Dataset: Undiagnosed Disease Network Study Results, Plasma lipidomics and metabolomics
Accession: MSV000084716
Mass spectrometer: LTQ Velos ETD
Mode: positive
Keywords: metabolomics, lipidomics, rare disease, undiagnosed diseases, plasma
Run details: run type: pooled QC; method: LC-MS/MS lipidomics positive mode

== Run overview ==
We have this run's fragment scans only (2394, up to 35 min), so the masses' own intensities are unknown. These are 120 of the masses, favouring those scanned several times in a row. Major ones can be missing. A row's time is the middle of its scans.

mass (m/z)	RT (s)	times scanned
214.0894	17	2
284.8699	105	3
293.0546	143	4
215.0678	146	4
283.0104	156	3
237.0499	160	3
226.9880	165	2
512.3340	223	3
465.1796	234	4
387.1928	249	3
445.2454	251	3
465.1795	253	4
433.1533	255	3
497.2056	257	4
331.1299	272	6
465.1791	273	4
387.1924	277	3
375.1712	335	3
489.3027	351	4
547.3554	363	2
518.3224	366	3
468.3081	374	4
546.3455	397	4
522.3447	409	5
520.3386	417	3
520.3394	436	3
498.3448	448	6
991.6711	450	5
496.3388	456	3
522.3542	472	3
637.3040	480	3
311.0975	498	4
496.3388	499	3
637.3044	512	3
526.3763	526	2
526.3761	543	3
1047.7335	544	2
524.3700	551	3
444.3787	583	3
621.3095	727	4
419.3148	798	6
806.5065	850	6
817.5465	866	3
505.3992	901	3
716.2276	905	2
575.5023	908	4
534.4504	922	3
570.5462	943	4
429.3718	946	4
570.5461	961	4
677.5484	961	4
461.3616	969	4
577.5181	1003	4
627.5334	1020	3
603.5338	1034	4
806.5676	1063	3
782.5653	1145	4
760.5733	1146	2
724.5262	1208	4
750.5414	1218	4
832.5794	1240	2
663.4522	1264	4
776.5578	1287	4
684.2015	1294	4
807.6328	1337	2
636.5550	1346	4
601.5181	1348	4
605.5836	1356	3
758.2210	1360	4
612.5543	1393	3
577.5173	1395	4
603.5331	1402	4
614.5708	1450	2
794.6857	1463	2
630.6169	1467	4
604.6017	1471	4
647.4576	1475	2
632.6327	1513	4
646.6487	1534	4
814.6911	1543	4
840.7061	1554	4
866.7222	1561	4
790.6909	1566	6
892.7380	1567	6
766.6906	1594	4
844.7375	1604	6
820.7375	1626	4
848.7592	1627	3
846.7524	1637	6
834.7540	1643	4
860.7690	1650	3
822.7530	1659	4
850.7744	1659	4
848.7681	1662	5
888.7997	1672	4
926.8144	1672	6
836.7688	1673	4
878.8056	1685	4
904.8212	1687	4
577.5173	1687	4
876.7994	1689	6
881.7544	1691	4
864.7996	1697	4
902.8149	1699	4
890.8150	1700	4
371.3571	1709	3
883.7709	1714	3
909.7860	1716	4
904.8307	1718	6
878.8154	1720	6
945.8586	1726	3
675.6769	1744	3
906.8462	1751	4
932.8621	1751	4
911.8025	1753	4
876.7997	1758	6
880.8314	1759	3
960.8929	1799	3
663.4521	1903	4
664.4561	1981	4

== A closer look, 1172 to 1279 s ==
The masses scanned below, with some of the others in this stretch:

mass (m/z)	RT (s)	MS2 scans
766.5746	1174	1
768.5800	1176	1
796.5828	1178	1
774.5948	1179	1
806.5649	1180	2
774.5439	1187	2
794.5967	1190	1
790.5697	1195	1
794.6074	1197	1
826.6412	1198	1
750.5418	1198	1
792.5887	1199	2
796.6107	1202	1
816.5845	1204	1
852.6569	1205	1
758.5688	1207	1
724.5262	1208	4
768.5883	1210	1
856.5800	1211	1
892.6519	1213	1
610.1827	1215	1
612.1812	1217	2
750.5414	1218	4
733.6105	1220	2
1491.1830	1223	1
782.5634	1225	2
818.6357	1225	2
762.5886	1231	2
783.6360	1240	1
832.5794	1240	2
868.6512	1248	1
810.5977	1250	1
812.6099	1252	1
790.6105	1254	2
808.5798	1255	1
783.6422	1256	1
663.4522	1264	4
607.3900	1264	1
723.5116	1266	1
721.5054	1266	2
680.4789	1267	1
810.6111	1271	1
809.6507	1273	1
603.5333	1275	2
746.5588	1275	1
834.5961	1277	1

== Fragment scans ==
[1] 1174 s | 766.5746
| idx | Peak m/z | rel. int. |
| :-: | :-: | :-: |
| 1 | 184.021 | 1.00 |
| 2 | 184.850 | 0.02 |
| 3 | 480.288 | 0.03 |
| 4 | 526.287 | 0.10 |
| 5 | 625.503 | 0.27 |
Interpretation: Ion formula probably C44H81NO7P+. A better scan would help confirm this. Much of the strong signal is not assigned to this ion.

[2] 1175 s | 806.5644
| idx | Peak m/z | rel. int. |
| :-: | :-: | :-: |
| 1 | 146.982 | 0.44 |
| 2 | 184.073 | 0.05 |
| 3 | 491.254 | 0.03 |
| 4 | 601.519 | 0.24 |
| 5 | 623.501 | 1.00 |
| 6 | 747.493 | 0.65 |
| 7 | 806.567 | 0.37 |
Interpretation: Probably PC 36:3, C44H82NO8P, as [M+Na]+.
Peak assignments:
- 806.567 = precursor
- 747.493 = C41H73NaO8P+ (C3H9N lost)
- 601.519 = C39H69O4+
- 146.982 = C2H5NaO4P+

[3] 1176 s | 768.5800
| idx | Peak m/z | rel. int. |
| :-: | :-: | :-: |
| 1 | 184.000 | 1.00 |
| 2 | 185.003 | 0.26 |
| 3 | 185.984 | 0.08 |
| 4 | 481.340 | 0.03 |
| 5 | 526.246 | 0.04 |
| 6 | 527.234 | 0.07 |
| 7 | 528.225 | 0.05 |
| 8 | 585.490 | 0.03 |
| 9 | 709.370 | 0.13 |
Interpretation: Ion formula probably C44H81NO7P+. The selected precursor is its M+2 isotope peak.

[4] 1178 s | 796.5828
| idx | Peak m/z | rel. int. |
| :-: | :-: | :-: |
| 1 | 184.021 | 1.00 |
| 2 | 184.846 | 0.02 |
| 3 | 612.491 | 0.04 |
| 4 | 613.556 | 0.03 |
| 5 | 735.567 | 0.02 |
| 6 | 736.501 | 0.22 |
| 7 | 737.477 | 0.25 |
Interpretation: Ion formula probably C45H83NO8P+.

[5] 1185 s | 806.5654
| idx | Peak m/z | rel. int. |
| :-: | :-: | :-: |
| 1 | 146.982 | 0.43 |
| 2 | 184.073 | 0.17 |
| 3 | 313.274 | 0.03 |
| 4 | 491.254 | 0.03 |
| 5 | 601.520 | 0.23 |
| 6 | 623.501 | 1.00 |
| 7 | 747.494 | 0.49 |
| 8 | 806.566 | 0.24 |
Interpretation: Probably PC 36:3, C44H82NO8P, as [M+Na]+.
Peak assignments:
- 806.566 = precursor
- 747.494 = C41H73NaO8P+ (C3H9N lost)
- 601.520 = C39H69O4+
- 146.982 = C2H5NaO4P+

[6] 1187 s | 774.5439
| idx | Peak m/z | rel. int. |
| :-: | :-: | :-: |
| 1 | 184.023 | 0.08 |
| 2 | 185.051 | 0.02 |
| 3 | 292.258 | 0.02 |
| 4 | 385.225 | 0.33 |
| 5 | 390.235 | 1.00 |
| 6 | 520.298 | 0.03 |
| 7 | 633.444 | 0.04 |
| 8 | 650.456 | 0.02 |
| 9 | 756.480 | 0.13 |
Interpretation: The ion is C45H77NO7P+. A better scan would help confirm this.
Peak assignments:
- 385.225 = C23H31NO4+•

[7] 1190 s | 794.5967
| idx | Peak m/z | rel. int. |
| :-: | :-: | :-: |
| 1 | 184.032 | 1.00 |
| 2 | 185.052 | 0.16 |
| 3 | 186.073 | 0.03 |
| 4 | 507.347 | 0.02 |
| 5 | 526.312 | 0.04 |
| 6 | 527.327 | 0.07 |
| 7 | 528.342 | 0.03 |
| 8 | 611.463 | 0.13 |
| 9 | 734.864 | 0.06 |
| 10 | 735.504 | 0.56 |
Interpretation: Ion formula probably C46H83NO7P+. The selected precursor is its M+2 isotope peak.

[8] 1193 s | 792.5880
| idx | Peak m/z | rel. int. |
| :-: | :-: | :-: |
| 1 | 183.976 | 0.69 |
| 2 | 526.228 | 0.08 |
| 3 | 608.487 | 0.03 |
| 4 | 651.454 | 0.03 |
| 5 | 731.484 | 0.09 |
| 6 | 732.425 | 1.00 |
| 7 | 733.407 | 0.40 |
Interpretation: Ion formula probably C46H83NO7P+. Much of the strong signal is not assigned to this ion.

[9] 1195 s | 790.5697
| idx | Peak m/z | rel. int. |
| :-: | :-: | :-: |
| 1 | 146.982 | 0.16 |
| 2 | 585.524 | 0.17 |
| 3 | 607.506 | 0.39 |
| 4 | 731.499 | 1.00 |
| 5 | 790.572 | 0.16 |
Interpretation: Likely formula C44H82NO7P ([M+Na]+, ion C44H82NNaO7P+). Likely class: Glycerophospholipids.
Peak assignments:
- 790.572 = precursor
- 731.499 = C41H73NaO7P+ (C3H9N lost)
- 585.524 = C39H69O3+
- 146.982 = C2H5NaO4P+

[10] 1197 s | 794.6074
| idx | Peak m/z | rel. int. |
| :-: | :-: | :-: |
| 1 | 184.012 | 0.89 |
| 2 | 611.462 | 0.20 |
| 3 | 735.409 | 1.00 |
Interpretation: Ion formula probably C46H85NO7P+. A better scan would help confirm this.

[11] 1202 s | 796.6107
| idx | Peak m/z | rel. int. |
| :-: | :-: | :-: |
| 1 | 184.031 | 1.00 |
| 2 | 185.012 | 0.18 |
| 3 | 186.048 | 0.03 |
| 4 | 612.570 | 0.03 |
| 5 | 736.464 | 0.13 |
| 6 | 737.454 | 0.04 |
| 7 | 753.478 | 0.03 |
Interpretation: A weak lead: PC O-38:5, C46H84NO7P, [M+H]+. The selected precursor is its M+2 isotope peak.

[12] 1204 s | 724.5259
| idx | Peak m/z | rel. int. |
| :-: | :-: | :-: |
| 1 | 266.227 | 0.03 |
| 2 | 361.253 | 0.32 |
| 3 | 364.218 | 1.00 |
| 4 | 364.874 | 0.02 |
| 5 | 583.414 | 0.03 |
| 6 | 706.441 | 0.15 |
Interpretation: Ion formula probably C41H75NO7P+. A better scan would help confirm this.
Peak assignments:
- 361.253 = C26H33O+

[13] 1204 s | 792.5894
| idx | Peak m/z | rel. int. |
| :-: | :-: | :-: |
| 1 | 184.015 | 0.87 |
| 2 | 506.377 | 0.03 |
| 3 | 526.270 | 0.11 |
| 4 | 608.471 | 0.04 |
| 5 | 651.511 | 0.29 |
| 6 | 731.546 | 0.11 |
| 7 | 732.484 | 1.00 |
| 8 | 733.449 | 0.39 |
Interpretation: Ion formula probably C46H83NO7P+. A better scan would help confirm this. Much of the strong signal is not assigned to this ion.

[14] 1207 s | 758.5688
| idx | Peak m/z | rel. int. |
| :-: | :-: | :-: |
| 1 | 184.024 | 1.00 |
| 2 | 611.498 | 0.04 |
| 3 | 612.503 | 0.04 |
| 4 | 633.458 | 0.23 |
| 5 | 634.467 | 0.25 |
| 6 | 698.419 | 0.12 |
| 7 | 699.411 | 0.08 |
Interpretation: A weak lead: PC 34:2, C42H80NO8P, [M+H]+. A better scan would help confirm this.
Peak assignments:
- 184.024 = C7H6NO5+

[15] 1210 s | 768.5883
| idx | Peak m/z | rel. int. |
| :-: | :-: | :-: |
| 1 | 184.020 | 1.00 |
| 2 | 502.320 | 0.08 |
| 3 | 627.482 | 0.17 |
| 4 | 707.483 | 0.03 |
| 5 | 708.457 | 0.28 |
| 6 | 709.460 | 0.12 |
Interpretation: Ion formula probably C44H83NO7P+. A better scan would help confirm this. Much of the strong signal is not assigned to this ion.

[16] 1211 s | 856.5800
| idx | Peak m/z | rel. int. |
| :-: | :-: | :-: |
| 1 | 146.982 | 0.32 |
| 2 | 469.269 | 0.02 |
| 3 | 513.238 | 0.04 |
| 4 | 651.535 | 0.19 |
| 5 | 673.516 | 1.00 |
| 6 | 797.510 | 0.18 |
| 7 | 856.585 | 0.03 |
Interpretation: A weak lead: PC 40:6, C48H84NO8P, [M+Na]+.
Peak assignments:
- 856.585 = precursor
- 797.510 = C45H75NaO8P+ (C3H9N lost)
- 651.535 = C43H71O4+
- 146.982 = C2H5NaO4P+

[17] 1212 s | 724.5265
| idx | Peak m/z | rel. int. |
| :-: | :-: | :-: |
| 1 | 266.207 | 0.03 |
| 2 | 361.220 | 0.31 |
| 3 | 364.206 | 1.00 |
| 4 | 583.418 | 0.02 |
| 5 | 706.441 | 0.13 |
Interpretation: Ion formula probably C41H75NO7P+. A better scan would help confirm this.

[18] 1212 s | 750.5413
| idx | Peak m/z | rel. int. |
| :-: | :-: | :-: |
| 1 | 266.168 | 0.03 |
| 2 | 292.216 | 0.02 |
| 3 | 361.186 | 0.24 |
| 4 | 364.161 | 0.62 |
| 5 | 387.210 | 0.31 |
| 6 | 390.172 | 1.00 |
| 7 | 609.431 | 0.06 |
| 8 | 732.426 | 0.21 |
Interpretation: Ion formula probably C43H77NO7P+. A better scan would help confirm this.

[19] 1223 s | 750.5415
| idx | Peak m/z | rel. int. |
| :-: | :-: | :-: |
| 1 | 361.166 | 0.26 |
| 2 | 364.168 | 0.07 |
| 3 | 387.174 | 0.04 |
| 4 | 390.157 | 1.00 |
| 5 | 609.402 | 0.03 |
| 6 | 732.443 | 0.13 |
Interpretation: Ion formula probably C43H77NO7P+. A better scan would help confirm this.

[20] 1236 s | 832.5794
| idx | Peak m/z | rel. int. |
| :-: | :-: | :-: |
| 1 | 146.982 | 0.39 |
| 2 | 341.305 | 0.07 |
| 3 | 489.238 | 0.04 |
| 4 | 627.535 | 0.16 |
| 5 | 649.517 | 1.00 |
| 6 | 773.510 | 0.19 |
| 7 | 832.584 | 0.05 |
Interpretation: A weak lead: PC 38:4, C46H84NO8P, [M+Na]+.
Peak assignments:
- 832.584 = precursor
- 773.510 = C43H75NaO8P+ (C3H9N lost)
- 627.535 = C41H71O4+
- 489.238 = C25H39NaO6P+
- 341.305 = C21H41O3+
- 146.982 = C2H5NaO4P+

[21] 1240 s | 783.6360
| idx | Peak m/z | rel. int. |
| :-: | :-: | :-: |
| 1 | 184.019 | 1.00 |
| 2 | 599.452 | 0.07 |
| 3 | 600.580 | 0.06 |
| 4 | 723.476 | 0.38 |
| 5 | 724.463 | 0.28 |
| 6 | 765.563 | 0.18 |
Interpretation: Likely formula C45H87N2O6P ([M+H]+, ion C45H88N2O6P+). Likely class: Sphingolipids. A better scan would help confirm this.
Peak assignments:
- 599.452 = C33H64N2O5P+ (C12H24O lost)

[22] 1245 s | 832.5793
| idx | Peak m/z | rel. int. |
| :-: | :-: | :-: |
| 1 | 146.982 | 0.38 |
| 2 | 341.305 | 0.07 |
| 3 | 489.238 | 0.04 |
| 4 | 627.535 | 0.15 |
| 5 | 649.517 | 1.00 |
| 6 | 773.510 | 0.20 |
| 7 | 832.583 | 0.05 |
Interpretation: A weak lead: PC 38:4, C46H84NO8P, [M+Na]+.
Peak assignments:
- 832.583 = precursor
- 773.510 = C43H75NaO8P+ (C3H9N lost)
- 627.535 = C41H71O4+
- 489.238 = C25H39NaO6P+
- 341.305 = C21H41O3+
- 146.982 = C2H5NaO4P+

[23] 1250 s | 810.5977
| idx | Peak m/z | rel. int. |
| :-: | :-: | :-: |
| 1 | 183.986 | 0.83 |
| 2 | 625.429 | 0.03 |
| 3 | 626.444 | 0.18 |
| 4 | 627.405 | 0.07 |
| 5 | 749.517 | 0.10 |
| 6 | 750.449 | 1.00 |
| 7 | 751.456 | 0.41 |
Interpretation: Ion formula probably C46H85NO8P+. Much of the strong signal is not assigned to this ion.

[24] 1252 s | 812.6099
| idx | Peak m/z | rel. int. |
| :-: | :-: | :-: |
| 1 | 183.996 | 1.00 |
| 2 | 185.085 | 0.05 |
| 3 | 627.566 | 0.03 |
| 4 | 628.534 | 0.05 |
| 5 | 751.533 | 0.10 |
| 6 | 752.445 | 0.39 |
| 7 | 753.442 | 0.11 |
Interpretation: Ion formula probably C44H88NNaO8P+. A better scan would help confirm this.

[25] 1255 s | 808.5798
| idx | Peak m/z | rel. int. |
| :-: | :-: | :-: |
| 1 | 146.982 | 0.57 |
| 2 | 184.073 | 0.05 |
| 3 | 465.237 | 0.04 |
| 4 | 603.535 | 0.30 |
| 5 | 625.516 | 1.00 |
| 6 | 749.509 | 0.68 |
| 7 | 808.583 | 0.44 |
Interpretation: Ion formula probably C44H84NNaO8P+. Likely class: Glycerophospholipids.
Peak assignments:
- 808.583 = precursor
- 749.509 = C41H75NaO8P+ (C3H9N lost)
- 603.535 = C39H71O4+
- 146.982 = C2H5NaO4P+

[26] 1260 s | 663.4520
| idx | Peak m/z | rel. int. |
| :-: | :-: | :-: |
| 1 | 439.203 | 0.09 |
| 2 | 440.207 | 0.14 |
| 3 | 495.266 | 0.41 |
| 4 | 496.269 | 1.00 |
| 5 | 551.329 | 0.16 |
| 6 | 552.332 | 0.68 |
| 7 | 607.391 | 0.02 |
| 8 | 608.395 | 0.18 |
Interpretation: Likely Tris(2,4-di-tert-butylphenyl)phosphate, CC(C)(C)c1ccc(OP(=O)(Oc2ccc(C(C)(C)C)cc2C(C)(C)C)Oc2ccc(C(C)(C)C)cc2C(C)(C)C)c(C(C)(C)C)c1 (C42H63O4P, [M+H]+).

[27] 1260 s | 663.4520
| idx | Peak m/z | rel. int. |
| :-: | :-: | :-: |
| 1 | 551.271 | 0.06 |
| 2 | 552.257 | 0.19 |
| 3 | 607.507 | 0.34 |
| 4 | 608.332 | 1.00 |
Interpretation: The ion is C42H64O4P+. A better scan would help confirm this. Much of the strong signal is not assigned to this ion.

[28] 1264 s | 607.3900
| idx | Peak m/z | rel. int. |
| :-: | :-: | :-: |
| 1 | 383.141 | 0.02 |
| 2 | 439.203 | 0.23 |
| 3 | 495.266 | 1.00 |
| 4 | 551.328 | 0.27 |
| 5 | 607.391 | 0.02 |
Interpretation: Likely formula C38H55O4P ([M+H]+, ion C38H56O4P+). Likely class: Organic phosphoric acids and derivatives.
Peak assignments:
- 607.391 = precursor
- 551.328 = C34H48O4P+ (C4H8 lost)
- 495.266 = C30H40O4P+ (C8H16 lost)
- 439.203 = C26H32O4P+ (C12H24 lost)
Ranked candidates for C38H55O4P [M+H]+:
- CC(C)(C)c1ccc(OP(=O)(Oc2ccc(C(C)(C)C)cc2C(C)(C)C)Oc2ccc(C(C)(C)C)cc2C(C)(C)C)cc1 (in silico) (0.16)
- (2-tert-butylphenyl) bis(2,4-ditert-butylphenyl) phosphate, CC(C)(C)c1ccc(OP(=O)(Oc2ccccc2C(C)(C)C)Oc2ccc(C(C)(C)C)cc2C(C)(C)C)c(C(C)(C)C)c1 (0.04)
- something else (0.80)

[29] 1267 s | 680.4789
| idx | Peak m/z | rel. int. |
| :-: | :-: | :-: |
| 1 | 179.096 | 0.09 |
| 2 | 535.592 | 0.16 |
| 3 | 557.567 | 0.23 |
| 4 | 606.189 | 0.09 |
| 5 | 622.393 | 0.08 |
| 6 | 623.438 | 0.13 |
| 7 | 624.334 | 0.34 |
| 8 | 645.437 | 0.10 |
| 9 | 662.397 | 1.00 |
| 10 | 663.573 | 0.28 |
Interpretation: The ion is C42H67NO4P+. Another ion of the same compound would help confirm this. Much of the strong signal is not assigned to this ion.

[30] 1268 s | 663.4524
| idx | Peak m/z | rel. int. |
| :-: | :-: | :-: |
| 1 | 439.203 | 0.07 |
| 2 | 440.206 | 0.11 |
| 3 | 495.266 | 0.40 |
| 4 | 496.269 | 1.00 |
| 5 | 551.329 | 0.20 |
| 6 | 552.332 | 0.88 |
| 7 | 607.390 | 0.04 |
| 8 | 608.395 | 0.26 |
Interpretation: Likely Tris(2,4-di-tert-butylphenyl)phosphate, CC(C)(C)c1ccc(OP(=O)(Oc2ccc(C(C)(C)C)cc2C(C)(C)C)Oc2ccc(C(C)(C)C)cc2C(C)(C)C)c(C(C)(C)C)c1 (C42H63O4P, [M+H]+).

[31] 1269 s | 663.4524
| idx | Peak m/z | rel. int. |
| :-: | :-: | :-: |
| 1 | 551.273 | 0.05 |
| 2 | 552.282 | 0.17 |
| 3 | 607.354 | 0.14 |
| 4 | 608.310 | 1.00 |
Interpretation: The ion is C42H64O4P+. A better scan would help confirm this. Much of the strong signal is not assigned to this ion.

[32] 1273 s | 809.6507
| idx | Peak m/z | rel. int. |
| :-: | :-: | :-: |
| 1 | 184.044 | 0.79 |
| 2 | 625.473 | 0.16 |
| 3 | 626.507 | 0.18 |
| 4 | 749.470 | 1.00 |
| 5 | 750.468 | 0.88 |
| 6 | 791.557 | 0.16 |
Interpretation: Ion formula probably C47H90N2O6P+. A better scan would help confirm this. Much of the strong signal is not assigned to this ion.

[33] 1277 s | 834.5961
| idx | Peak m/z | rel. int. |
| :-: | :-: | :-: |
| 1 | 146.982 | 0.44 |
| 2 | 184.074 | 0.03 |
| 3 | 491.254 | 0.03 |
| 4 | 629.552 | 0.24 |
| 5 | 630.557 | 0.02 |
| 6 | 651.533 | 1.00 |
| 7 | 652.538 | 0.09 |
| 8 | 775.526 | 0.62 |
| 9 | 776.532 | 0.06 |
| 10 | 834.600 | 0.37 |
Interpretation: Ion formula probably C46H86NNaO8P+. Likely class: Glycerophospholipids.
Peak assignments:
- 834.600 = precursor
- 775.526 = C43H77NaO8P+ (C3H9N lost)
- 629.552 = C41H73O4+
- 146.982 = C2H5NaO4P+

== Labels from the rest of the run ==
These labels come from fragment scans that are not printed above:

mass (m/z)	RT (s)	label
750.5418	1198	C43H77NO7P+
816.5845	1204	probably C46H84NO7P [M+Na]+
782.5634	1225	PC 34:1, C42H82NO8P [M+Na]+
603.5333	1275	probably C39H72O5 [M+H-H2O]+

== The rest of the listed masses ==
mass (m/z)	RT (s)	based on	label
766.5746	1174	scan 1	tentatively C44H81NO7P+ (the spectrum may be mixed)
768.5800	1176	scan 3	perhaps an isotope peak of C44H81NO7P+
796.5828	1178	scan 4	tentatively C45H83NO8P+
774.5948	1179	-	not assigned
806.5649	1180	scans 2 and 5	likely PC 36:3, C44H82NO8P [M+Na]+
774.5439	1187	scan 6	probably C45H77NO7P+
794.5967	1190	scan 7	perhaps an isotope peak of C46H83NO7P+
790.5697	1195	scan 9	probably C44H82NO7P [M+Na]+
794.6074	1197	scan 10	tentatively C46H85NO7P+
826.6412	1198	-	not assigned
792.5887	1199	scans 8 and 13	tentatively C46H83NO7P+ (the spectrum may be mixed)
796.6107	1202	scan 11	perhaps an isotope peak of C46H85NO7P+
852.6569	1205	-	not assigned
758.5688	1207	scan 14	tentatively PC 34:2, C42H80NO8P [M+H]+
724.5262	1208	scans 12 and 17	tentatively C41H75NO7P+
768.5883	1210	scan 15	tentatively C44H83NO7P+ (the spectrum may be mixed)
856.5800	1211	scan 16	tentatively PC 40:6, C48H84NO8P [M+Na]+
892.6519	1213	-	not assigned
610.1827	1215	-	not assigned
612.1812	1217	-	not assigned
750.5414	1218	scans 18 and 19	tentatively C43H77NO7P+
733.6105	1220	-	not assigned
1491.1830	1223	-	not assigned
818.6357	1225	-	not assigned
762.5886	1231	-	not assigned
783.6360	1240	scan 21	probably C45H87N2O6P [M+H]+
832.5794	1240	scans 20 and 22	tentatively PC 38:4, C46H84NO8P [M+Na]+
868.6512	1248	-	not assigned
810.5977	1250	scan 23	tentatively C46H85NO8P+ (the spectrum may be mixed)
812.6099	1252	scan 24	tentatively C44H88NNaO8P+
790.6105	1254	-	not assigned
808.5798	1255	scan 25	tentatively C44H84NNaO8P+
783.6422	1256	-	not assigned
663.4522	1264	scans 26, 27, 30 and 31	likely Tris(2,4-di-tert-butylphenyl)phosphate, C42H63O4P [M+H]+, usually a lab contaminant
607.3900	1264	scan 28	probably C38H55O4P [M+H]+
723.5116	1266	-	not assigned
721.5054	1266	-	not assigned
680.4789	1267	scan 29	probably C42H67NO4P+ (the spectrum may be mixed)
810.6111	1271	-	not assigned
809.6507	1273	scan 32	tentatively C47H90N2O6P+ (the spectrum may be mixed)
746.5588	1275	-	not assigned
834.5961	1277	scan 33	tentatively C46H86NNaO8P+